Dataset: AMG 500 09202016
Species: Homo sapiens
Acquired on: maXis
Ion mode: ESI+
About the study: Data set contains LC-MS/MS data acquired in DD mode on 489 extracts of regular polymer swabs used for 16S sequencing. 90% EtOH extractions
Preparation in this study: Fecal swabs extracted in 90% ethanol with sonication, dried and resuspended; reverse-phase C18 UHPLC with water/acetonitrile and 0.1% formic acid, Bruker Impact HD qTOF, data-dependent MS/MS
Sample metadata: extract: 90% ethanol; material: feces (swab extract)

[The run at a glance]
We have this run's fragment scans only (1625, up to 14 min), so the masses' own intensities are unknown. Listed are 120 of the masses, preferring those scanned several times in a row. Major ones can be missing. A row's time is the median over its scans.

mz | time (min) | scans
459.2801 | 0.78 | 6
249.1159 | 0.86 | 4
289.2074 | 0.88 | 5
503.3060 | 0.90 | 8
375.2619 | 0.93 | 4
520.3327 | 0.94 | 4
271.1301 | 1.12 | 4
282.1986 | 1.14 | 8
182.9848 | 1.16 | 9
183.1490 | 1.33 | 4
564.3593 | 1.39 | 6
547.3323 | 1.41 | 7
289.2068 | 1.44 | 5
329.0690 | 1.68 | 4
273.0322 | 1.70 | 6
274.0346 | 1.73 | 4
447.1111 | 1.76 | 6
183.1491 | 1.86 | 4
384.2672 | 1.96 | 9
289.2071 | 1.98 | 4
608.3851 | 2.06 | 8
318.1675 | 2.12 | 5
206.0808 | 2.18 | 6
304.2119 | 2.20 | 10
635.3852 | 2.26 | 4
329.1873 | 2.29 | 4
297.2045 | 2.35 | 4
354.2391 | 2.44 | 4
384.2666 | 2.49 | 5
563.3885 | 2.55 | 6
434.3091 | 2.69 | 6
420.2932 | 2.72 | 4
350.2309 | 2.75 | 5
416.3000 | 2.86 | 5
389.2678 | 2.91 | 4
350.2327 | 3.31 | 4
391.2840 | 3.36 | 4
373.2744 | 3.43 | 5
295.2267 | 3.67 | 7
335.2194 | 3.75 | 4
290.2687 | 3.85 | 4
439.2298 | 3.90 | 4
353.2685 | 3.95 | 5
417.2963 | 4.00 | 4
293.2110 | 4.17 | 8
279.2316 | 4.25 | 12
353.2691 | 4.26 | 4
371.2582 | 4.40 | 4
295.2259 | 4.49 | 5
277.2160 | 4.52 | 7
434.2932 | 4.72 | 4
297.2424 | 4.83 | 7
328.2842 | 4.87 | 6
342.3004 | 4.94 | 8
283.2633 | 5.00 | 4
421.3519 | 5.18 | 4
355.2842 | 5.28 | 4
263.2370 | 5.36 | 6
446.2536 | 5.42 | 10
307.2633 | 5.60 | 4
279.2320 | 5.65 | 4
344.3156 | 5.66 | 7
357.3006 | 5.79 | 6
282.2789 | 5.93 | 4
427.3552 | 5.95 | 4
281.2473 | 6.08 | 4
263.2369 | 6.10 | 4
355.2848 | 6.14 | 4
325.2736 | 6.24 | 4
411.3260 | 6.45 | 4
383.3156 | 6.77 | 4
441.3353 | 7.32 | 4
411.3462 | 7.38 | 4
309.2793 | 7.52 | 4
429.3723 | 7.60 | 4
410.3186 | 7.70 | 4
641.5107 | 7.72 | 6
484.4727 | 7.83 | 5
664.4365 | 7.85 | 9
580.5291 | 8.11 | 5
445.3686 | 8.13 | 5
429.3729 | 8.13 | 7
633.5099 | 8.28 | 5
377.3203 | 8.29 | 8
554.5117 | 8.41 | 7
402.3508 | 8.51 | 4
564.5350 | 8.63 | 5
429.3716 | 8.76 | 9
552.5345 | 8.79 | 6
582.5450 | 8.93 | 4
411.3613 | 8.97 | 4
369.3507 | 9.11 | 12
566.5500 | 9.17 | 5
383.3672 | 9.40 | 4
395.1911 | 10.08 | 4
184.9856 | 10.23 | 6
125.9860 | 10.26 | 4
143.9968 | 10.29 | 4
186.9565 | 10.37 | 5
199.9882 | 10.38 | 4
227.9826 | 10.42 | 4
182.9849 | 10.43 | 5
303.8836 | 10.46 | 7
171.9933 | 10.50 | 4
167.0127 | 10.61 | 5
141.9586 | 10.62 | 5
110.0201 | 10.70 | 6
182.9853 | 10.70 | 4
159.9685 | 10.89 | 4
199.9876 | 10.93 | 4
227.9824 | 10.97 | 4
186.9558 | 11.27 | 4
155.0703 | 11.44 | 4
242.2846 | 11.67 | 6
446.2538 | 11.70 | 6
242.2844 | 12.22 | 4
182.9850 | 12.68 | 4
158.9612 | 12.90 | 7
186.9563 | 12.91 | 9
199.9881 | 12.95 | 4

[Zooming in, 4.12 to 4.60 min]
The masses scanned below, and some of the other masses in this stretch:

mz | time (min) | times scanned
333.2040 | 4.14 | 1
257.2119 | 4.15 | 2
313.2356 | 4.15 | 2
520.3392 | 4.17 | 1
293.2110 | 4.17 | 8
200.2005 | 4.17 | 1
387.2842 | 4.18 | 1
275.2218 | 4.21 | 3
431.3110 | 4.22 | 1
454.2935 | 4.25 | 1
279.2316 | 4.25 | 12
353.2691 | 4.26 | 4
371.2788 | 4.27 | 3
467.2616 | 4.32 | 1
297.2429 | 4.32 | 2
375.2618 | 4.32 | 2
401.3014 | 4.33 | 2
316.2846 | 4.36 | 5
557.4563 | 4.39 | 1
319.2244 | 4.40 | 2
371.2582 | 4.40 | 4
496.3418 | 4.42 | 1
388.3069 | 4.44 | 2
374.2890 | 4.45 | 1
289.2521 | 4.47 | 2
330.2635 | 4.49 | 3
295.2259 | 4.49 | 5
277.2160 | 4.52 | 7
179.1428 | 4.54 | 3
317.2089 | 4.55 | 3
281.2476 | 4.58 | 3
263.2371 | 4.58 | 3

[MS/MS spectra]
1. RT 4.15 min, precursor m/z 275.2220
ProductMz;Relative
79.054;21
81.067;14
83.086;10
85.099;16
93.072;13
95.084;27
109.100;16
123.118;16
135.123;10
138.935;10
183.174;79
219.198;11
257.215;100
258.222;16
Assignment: The ion is C15H31O4+.

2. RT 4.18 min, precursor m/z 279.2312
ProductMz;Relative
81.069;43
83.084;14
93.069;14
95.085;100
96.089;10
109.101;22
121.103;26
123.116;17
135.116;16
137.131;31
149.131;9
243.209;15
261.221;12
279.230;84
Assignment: The ion is C18H31O2+. Estimated probability 1.00. Class: Fatty Acyls.
Peak assignments: 279.230: precursor; 261.221: C18H29O+; 243.209: C18H27+; 135.116: C10H15+; 123.116: C9H15+; 109.101: C8H13+; 95.085: C7H11+; 93.069: C7H9+; 81.069: C6H9+

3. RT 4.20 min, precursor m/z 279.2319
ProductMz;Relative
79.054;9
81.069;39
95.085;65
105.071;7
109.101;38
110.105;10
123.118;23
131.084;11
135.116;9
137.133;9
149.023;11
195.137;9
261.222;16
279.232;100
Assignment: The ion is C18H31O2+. Estimated probability 1.00. Class: Fatty Acyls.
Peak assignments: 261.222: C18H29O+; 195.137: C12H19O2+; 137.133: C10H17+; 135.116: C10H15+; 131.084: C10H11+; 109.101: C8H13+; 105.071: C8H9+; 95.085: C7H11+; 81.069: C6H9+; 79.054: C6H7+

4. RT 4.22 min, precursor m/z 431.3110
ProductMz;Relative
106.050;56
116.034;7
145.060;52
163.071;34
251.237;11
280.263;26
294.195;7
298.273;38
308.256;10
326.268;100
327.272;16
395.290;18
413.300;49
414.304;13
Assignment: C22H43N2O6+; most likely C22H42N2O6 as [M+H]+. No structure assigned. Estimated probability 1.00. Class: Carboxylic acids and derivatives.
Candidates for C22H42N2O6 [M+H]+, with the chance of each: N-3-hydroxy-13-methyl-hexadecanoyl glycyl-serine, CC(C)CCCCCCCCCCCC(O)CC(=O)NCC(=O)NC(CO)C(=O)O, p=0.46; CCCCCCCCCCCCCCC(O)CC(=O)NCC(=O)NC(CO)C(=O)O (in silico), p=0.04; not listed, p=0.50
Peak assignments: 413.300: C22H41N2O5+; 395.290: C22H39N2O4+; 326.268: C19H36NO3+; 308.256: C19H34NO2+; 298.273: C18H36NO2+; 280.263: C18H34NO+; 251.237: C17H31O+; 163.071: C5H11N2O4+; 145.060: C5H9N2O3+; 116.034: C4H6NO3+; 106.050: C3H8NO3+

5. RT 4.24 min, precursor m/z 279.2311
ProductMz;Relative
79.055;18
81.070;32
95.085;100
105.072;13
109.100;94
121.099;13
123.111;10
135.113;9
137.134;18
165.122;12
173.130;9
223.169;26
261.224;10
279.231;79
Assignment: The ion is C18H31O2+. May be an in-source fragment. Estimated probability 1.00.
Peak assignments: 279.231: precursor; 223.169: C14H23O2+; 109.100: C8H13+; 95.085: C7H11+; 81.070: C6H9+

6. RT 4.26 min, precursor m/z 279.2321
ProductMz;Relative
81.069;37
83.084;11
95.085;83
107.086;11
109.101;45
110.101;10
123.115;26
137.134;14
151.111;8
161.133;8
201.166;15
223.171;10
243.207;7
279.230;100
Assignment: The ion is C18H31O2+. Estimated probability 1.00. Class: Fatty Acyls. May be an in-source fragment.
Peak assignments: 279.230: precursor; 161.133: C12H17+; 151.111: C10H15O+; 109.101: C8H13+; 107.086: C8H11+; 95.085: C7H11+; 83.084: C6H11+; 81.069: C6H9+

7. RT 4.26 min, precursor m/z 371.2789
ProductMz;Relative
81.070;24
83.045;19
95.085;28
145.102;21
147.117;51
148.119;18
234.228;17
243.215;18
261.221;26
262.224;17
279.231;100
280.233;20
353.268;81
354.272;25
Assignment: Ion formula probably C21H39O5+. Estimated probability 0.89.
Peak assignments: 353.268: C21H37O4+; 279.231: C18H31O2+; 261.221: C18H29O+; 147.117: C11H15+; 145.102: C11H13+; 95.085: C7H11+; 81.070: C6H9+

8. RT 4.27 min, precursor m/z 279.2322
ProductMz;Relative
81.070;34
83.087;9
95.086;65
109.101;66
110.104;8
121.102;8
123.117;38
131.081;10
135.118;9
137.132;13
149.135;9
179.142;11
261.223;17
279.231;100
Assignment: The ion is C18H31O2+. Estimated probability 1.00. Class: Fatty Acyls. May be an in-source fragment.
Peak assignments: 279.231: precursor; 179.142: C12H19O+; 137.132: C10H17+; 123.117: C9H15+; 121.102: C9H13+; 109.101: C8H13+; 95.086: C7H11+; 81.070: C6H9+

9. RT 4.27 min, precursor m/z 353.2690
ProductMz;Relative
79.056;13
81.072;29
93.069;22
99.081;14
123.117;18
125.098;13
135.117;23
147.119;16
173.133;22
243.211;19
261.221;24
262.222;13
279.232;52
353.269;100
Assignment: The ion is C21H37O4+. Estimated probability 0.98.
Peak assignments: 353.269: precursor; 279.232: C18H31O2+; 261.221: C18H29O+; 243.211: C18H27+; 173.133: C13H17+; 135.117: C10H15+; 123.117: C9H15+; 99.081: C6H11O+; 93.069: C7H9+

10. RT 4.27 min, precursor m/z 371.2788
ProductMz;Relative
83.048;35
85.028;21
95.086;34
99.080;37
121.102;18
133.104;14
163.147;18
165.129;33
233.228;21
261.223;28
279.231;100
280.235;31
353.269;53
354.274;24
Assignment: A weak lead: MG 18:2;O, C21H38O5, [M+H]+. Estimated probability 0.56.
Peak assignments: 353.269: C21H37O4+; 279.231: C18H31O2+; 163.147: C12H19+; 121.102: C9H13+; 99.080: C6H11O+; 95.086: C7H11+; 85.028: C4H5O2+; 83.048: C5H7O+

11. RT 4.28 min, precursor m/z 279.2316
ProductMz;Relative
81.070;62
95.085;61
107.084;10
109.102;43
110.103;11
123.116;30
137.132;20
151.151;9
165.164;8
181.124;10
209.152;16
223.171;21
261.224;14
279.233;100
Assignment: The ion is C18H31O2+. Estimated probability 1.00. Class: Fatty Acyls. May be an in-source fragment.
Peak assignments: 279.233: precursor; 209.152: C13H21O2+; 165.164: C12H21+; 137.132: C10H17+; 123.116: C9H15+; 109.102: C8H13+; 95.085: C7H11+; 81.070: C6H9+

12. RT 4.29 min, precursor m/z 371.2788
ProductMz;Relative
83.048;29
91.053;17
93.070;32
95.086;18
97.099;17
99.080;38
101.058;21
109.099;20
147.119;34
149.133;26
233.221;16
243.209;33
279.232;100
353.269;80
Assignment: The ion is C21H39O5+. Estimated probability 0.91.
Peak assignments: 353.269: C21H37O4+; 279.232: C18H31O2+; 243.209: C18H27+; 149.133: C11H17+; 99.080: C6H11O+; 95.086: C7H11+; 93.070: C7H9+; 83.048: C5H7O+

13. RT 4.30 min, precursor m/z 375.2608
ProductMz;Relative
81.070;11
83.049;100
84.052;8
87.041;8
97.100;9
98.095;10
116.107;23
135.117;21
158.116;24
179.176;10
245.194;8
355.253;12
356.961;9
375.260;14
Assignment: Neutral losses: HF to 355.253. Fragments with one fitting formula: 135.117 C10H15+, 116.107 C6H14NO+, 98.095 C6H12N+, 97.100 C7H13+, 81.070 C6H9+. Formula: undetermined. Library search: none.

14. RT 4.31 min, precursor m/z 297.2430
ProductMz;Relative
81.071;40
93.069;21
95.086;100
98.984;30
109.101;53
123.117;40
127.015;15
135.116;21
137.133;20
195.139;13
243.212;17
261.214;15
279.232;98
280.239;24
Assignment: The ion is C18H33O3+. Estimated probability 1.00.
Peak assignments: 279.232: C18H31O2+; 137.133: C10H17+; 135.116: C10H15+; 123.117: C9H15+; 109.101: C8H13+; 95.086: C7H11+; 93.069: C7H9+; 81.071: C6H9+

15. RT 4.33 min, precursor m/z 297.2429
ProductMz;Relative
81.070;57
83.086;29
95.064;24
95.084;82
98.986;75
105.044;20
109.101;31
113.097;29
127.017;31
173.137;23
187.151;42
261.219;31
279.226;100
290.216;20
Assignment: Ion formula probably C18H33O3+. Some main peaks are unassigned, so the spectrum may be mixed.

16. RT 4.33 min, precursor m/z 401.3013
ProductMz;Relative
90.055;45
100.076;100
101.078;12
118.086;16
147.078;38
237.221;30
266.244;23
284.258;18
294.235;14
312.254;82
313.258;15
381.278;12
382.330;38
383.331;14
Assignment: Ion formula probably C21H41N2O5+. A better scan would help confirm this. Estimated probability 0.82.
Peak assignments: 312.254: C18H34NO3+; 284.258: C17H34NO2+; 237.221: C16H29O+; 118.086: C5H12NO2+; 100.076: C5H10NO+; 90.055: C3H8NO2+

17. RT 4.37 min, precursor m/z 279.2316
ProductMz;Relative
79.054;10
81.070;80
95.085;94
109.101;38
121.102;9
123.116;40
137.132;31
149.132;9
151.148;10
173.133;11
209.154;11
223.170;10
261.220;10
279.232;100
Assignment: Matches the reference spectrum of FA 18:3: C18H30O2, ion [M+H]+. Double-bond position and branching are not determined. Belongs to fatty acid.
Peak assignments: 279.232: precursor; 261.220: C18H29O+; 223.170: C14H23O2+; 209.154: C13H21O2+; 151.148: C11H19+; 149.132: C11H17+; 137.132: C10H17+; 123.116: C9H15+; 121.102: C9H13+; 109.101: C8H13+; 95.085: C7H11+; 81.070: C6H9+; 79.054: C6H7+

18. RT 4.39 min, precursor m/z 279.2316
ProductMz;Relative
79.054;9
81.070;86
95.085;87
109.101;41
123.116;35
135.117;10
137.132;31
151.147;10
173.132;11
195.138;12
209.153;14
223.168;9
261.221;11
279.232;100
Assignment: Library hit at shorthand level: FA 18:3 | C18H30O2 | [M+H]+. Double-bond position and branching are not determined. Compound class: fatty acid.
Peak assignments: 279.232: precursor; 261.221: C18H29O+; 223.168: C14H23O2+; 209.153: C13H21O2+; 195.138: C12H19O2+; 151.147: C11H19+; 137.132: C10H17+; 135.117: C10H15+; 123.116: C9H15+; 109.101: C8H13+; 95.085: C7H11+; 81.070: C6H9+; 79.054: C6H7+

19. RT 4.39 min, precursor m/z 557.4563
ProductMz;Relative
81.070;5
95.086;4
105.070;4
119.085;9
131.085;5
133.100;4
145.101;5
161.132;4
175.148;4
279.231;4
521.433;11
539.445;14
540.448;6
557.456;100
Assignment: Ion formula probably C36H61O4+. Estimated probability 0.81.
Peak assignments: 557.456: precursor; 539.445: C36H59O3+; 521.433: C36H57O2+; 279.231: C18H31O2+; 175.148: C13H19+; 161.132: C12H17+; 145.101: C11H13+; 133.100: C10H13+; 131.085: C10H11+; 119.085: C9H11+; 105.070: C8H9+; 95.086: C7H11+; 81.070: C6H9+

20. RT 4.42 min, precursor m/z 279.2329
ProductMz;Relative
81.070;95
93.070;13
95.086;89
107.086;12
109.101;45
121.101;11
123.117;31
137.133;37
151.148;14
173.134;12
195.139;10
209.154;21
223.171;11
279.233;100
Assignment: FA 18:3, C18H30O2, [M+H]+ (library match). Double-bond position and branching are not determined. Compound class: fatty acid.
Peak assignments: 279.233: precursor; 209.154: C13H21O2+; 151.148: C11H19+; 137.133: C10H17+; 123.117: C9H15+; 121.101: C9H13+; 109.101: C8H13+; 107.086: C8H11+; 95.086: C7H11+; 93.070: C7H9+; 81.070: C6H9+

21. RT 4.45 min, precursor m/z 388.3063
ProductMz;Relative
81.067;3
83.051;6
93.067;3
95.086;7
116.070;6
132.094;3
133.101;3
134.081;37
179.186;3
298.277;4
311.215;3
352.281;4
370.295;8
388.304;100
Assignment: Ion formula probably C21H42NO5+. Estimated probability 0.90.
Candidates for C21H41NO5 [M+H]+, with the chance of each: Mycestericin F, CCCCCCC(=O)CCCCCCCCCCC(O)C(N)(CO)C(=O)O, p=0.07; 5-hydroxy-3-[(2-hydroxyacetyl)amino]nonadecanoic acid, CCCCCCCCCCCCCCC(O)CC(CC(=O)O)NC(=O)CO, p=0.04; not listed, p=0.89
Peak assignments: 388.304: precursor; 370.295: C21H40NO4+; 134.081: C5H12NO3+; 133.101: C10H13+; 116.070: C5H10NO2+; 95.086: C7H11+

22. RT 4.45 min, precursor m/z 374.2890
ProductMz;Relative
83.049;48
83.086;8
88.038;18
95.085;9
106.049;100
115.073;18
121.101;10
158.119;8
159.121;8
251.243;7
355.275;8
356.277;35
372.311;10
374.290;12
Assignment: C20H40NO5+; most likely C20H39NO5 as [M+H]+. No structure assigned. Estimated probability 0.77. Class: Carboxylic acids and derivatives.
Candidates for C20H39NO5 [M+H]+, with the chance of each: 2-(hexadecoxycarbonylamino)-3-hydroxypropanoic acid, CCCCCCCCCCCCCCCCOC(=O)NC(CO)C(=O)O, p=0.10; CCCCCCCCCCCCCCC(O)CC(=O)NC(CO)C(=O)O (in silico), p=0.10; not listed, p=0.80
Peak assignments: 374.290: precursor; 356.277: C20H38NO4+; 121.101: C9H13+; 106.049: C3H8NO3+; 95.085: C7H11+; 88.038: C3H6NO2+; 83.086: C6H11+; 83.049: C5H7O+

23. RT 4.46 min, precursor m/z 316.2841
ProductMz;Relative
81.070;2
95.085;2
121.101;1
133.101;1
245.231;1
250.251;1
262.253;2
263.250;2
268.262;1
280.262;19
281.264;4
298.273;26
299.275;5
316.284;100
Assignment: C18H38NO3+; most likely C18H37NO3 as [M+H]+. No structure assigned. Estimated probability 0.95.
Peak assignments: 316.284: precursor; 298.273: C18H36NO2+; 280.262: C18H34NO+; 268.262: C17H34NO+; 262.253: C18H32N+; 250.251: C17H32N+; 133.101: C10H13+; 121.101: C9H13+; 95.085: C7H11+; 81.070: C6H9+

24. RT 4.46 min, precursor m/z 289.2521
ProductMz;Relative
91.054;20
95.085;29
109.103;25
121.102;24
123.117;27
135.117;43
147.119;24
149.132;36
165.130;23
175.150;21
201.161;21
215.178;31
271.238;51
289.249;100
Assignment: Fragments with one fitting formula: 149.132 C11H17+, 135.117 C10H15+, 123.117 C9H15+, 95.085 C7H11+, 91.054 C7H7+. Often a marker: 91.054 (benzyl or tropylium); isomers are possible. Formula: undetermined. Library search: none.

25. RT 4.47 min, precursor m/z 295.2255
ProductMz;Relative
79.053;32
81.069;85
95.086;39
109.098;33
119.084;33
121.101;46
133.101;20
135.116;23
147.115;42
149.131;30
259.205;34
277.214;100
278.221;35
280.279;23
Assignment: The ion is C18H31O3+. Estimated probability 1.00.
Peak assignments: 277.214: C18H29O2+; 259.205: C18H27O+; 149.131: C11H17+; 135.116: C10H15+; 133.101: C10H13+; 121.101: C9H13+; 119.084: C9H11+; 95.086: C7H11+; 81.069: C6H9+; 79.053: C6H7+

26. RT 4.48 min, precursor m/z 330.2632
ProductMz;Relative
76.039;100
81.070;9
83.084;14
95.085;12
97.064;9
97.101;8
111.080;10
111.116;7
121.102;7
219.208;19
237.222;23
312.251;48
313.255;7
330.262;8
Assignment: Neutral formula C18H35NO4 ([M+H]+); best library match 3-hydroxyhexadecanoyl glycine, SMILES C(=O)(CC(O)CCCCCCCCCCCCC)NCC(=O)O. Chain isomers are possible. Compound class: Organic acids and derivatives / Carboxylic acids and derivatives.
Peak assignments: 330.262: precursor; 312.251: C18H34NO3+; 237.222: C16H29O+; 121.102: C9H13+; 111.116: C8H15+; 111.080: C7H11O+; 97.101: C7H13+; 97.064: C6H9O+; 95.085: C7H11+; 83.084: C6H11+; 81.070: C6H9+; 76.039: C2H6NO2+

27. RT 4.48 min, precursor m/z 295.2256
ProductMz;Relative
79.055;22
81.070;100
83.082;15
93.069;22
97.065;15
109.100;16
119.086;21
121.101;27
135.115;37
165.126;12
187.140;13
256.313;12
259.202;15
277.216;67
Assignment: The ion is C18H31O3+. Estimated probability 1.00.
Peak assignments: 277.216: C18H29O2+; 121.101: C9H13+; 119.086: C9H11+; 109.100: C8H13+; 97.065: C6H9O+; 93.069: C7H9+; 81.070: C6H9+; 79.055: C6H7+

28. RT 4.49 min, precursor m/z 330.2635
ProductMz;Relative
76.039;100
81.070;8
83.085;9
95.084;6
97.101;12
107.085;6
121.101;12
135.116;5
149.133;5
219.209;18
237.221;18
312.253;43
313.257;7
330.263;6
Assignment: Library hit: 3-hydroxyhexadecanoyl glycine; C18H35NO4; [M+H]+; CCCCCCCCCCCCCC(O)CC(=O)NCC(=O)O. The spectrum does not place double bonds or branches. Belongs to Organic acids and derivatives > Carboxylic acids and derivatives.
Peak assignments: 330.263: precursor; 312.253: C18H34NO3+; 237.221: C16H29O+; 219.209: C16H27+; 149.133: C11H17+; 135.116: C10H15+; 121.101: C9H13+; 107.085: C8H11+; 97.101: C7H13+; 95.084: C7H11+; 83.085: C6H11+; 81.070: C6H9+; 76.039: C2H6NO2+

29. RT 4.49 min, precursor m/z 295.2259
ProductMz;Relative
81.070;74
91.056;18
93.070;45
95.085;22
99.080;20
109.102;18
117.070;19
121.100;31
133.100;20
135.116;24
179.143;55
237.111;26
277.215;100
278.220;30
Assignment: The ion is C18H31O3+. Estimated probability 0.99.
Peak assignments: 277.215: C18H29O2+; 179.143: C12H19O+; 135.116: C10H15+; 121.100: C9H13+; 117.070: C9H9+; 99.080: C6H11O+; 95.085: C7H11+; 93.070: C7H9+; 81.070: C6H9+

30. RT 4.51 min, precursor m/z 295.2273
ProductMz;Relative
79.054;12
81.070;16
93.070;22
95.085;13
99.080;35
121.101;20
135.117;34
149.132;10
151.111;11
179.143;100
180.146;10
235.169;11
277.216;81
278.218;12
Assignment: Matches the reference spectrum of FA 18:3;O: C18H30O3, ion [M+H]+. The places of the oxygens and of any double bond are not determined. (fatty acid).
Peak assignments: 277.216: C18H29O2+; 235.169: C15H23O2+; 179.143: C12H19O+; 151.111: C10H15O+; 149.132: C11H17+; 135.117: C10H15+; 121.101: C9H13+; 99.080: C6H11O+; 95.085: C7H11+; 93.070: C7H9+; 81.070: C6H9+; 79.054: C6H7+

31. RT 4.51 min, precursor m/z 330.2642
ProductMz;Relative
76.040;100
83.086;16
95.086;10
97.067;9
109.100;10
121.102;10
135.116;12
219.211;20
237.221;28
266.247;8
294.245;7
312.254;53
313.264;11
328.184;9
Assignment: [M+H]+, C18H35NO4, CCCCCCCCCCCCCC(O)CC(=O)NCC(=O)O, 3-hydroxyhexadecanoyl glycine [level 2] Chain, branch and double-bond positions are not determined. Compound class: Organic acids and derivatives / Carboxylic acids and derivatives.
Peak assignments: 312.254: C18H34NO3+; 266.247: C17H32NO+; 237.221: C16H29O+; 219.211: C16H27+; 135.116: C10H15+; 121.102: C9H13+; 109.100: C8H13+; 83.086: C6H11+; 76.040: C2H6NO2+

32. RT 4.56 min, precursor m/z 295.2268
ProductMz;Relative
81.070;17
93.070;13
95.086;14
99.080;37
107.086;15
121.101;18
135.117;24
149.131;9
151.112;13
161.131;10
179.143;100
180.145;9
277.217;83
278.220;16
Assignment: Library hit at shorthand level: FA 18:3;O | C18H30O3 | [M+H]+. (fatty acid).
Peak assignments: 277.217: C18H29O2+; 179.143: C12H19O+; 161.131: C12H17+; 151.112: C10H15O+; 149.131: C11H17+; 135.117: C10H15+; 121.101: C9H13+; 107.086: C8H11+; 99.080: C6H11O+; 95.086: C7H11+; 93.070: C7H9+; 81.070: C6H9+

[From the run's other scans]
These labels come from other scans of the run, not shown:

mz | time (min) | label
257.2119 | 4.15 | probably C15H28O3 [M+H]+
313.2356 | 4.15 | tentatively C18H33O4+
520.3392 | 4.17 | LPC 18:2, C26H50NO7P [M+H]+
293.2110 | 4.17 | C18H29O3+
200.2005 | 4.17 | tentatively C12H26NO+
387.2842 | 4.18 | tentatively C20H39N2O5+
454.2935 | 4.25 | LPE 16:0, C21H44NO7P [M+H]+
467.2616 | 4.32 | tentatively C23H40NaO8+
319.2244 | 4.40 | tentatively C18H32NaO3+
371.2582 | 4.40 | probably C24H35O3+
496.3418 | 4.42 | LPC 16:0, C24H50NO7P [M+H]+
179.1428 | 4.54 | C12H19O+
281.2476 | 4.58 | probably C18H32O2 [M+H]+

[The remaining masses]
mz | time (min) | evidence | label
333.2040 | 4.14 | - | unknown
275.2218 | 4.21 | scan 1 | probably C15H31O4+
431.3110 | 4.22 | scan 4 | probably C22H42N2O6 [M+H]+
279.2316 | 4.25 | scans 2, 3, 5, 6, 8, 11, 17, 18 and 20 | putatively FA 18:3, C18H30O2 [M+H]+
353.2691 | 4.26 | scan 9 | C21H37O4+
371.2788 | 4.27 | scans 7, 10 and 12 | tentatively MG 18:2;O, C21H38O5 [M+H]+
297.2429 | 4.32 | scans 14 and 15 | C18H33O3+
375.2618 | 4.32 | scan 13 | unknown
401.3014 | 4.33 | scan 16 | tentatively C21H41N2O5+
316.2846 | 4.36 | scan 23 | probably C18H37NO3 [M+H]+
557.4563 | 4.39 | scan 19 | tentatively C36H61O4+
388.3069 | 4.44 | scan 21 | tentatively C21H42NO5+
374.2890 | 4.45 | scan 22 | probably C20H39NO5 [M+H]+
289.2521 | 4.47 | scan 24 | unknown
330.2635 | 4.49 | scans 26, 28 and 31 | putatively 3-hydroxyhexadecanoyl glycine or an isomer, C18H35NO4 [M+H]+
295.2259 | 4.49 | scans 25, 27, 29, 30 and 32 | putatively FA 18:3;O, C18H30O3 [M+H]+
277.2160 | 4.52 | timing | probably [M+H-H2O]+ of the molecule that gives 295.2259 (putatively FA 18:3;O)
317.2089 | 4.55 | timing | probably [M+Na]+ of the molecule that gives 295.2259 (putatively FA 18:3;O)
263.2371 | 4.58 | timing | probably [M+H-H2O]+ of the molecule that gives 281.2476 (C18H32O2)

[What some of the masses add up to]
- At 4.49 min, 3 masses probably come from one molecule, putatively FA 18:3;O (C18H30O3): 295.2259 [M+H]+, 317.2089 [M+Na]+ and 277.2160 [M+H-H2O]+.
- At 4.58 min, 2 masses probably come from one molecule, C18H32O2: 281.2476 [M+H]+ and 263.2371 [M+H-H2O]+.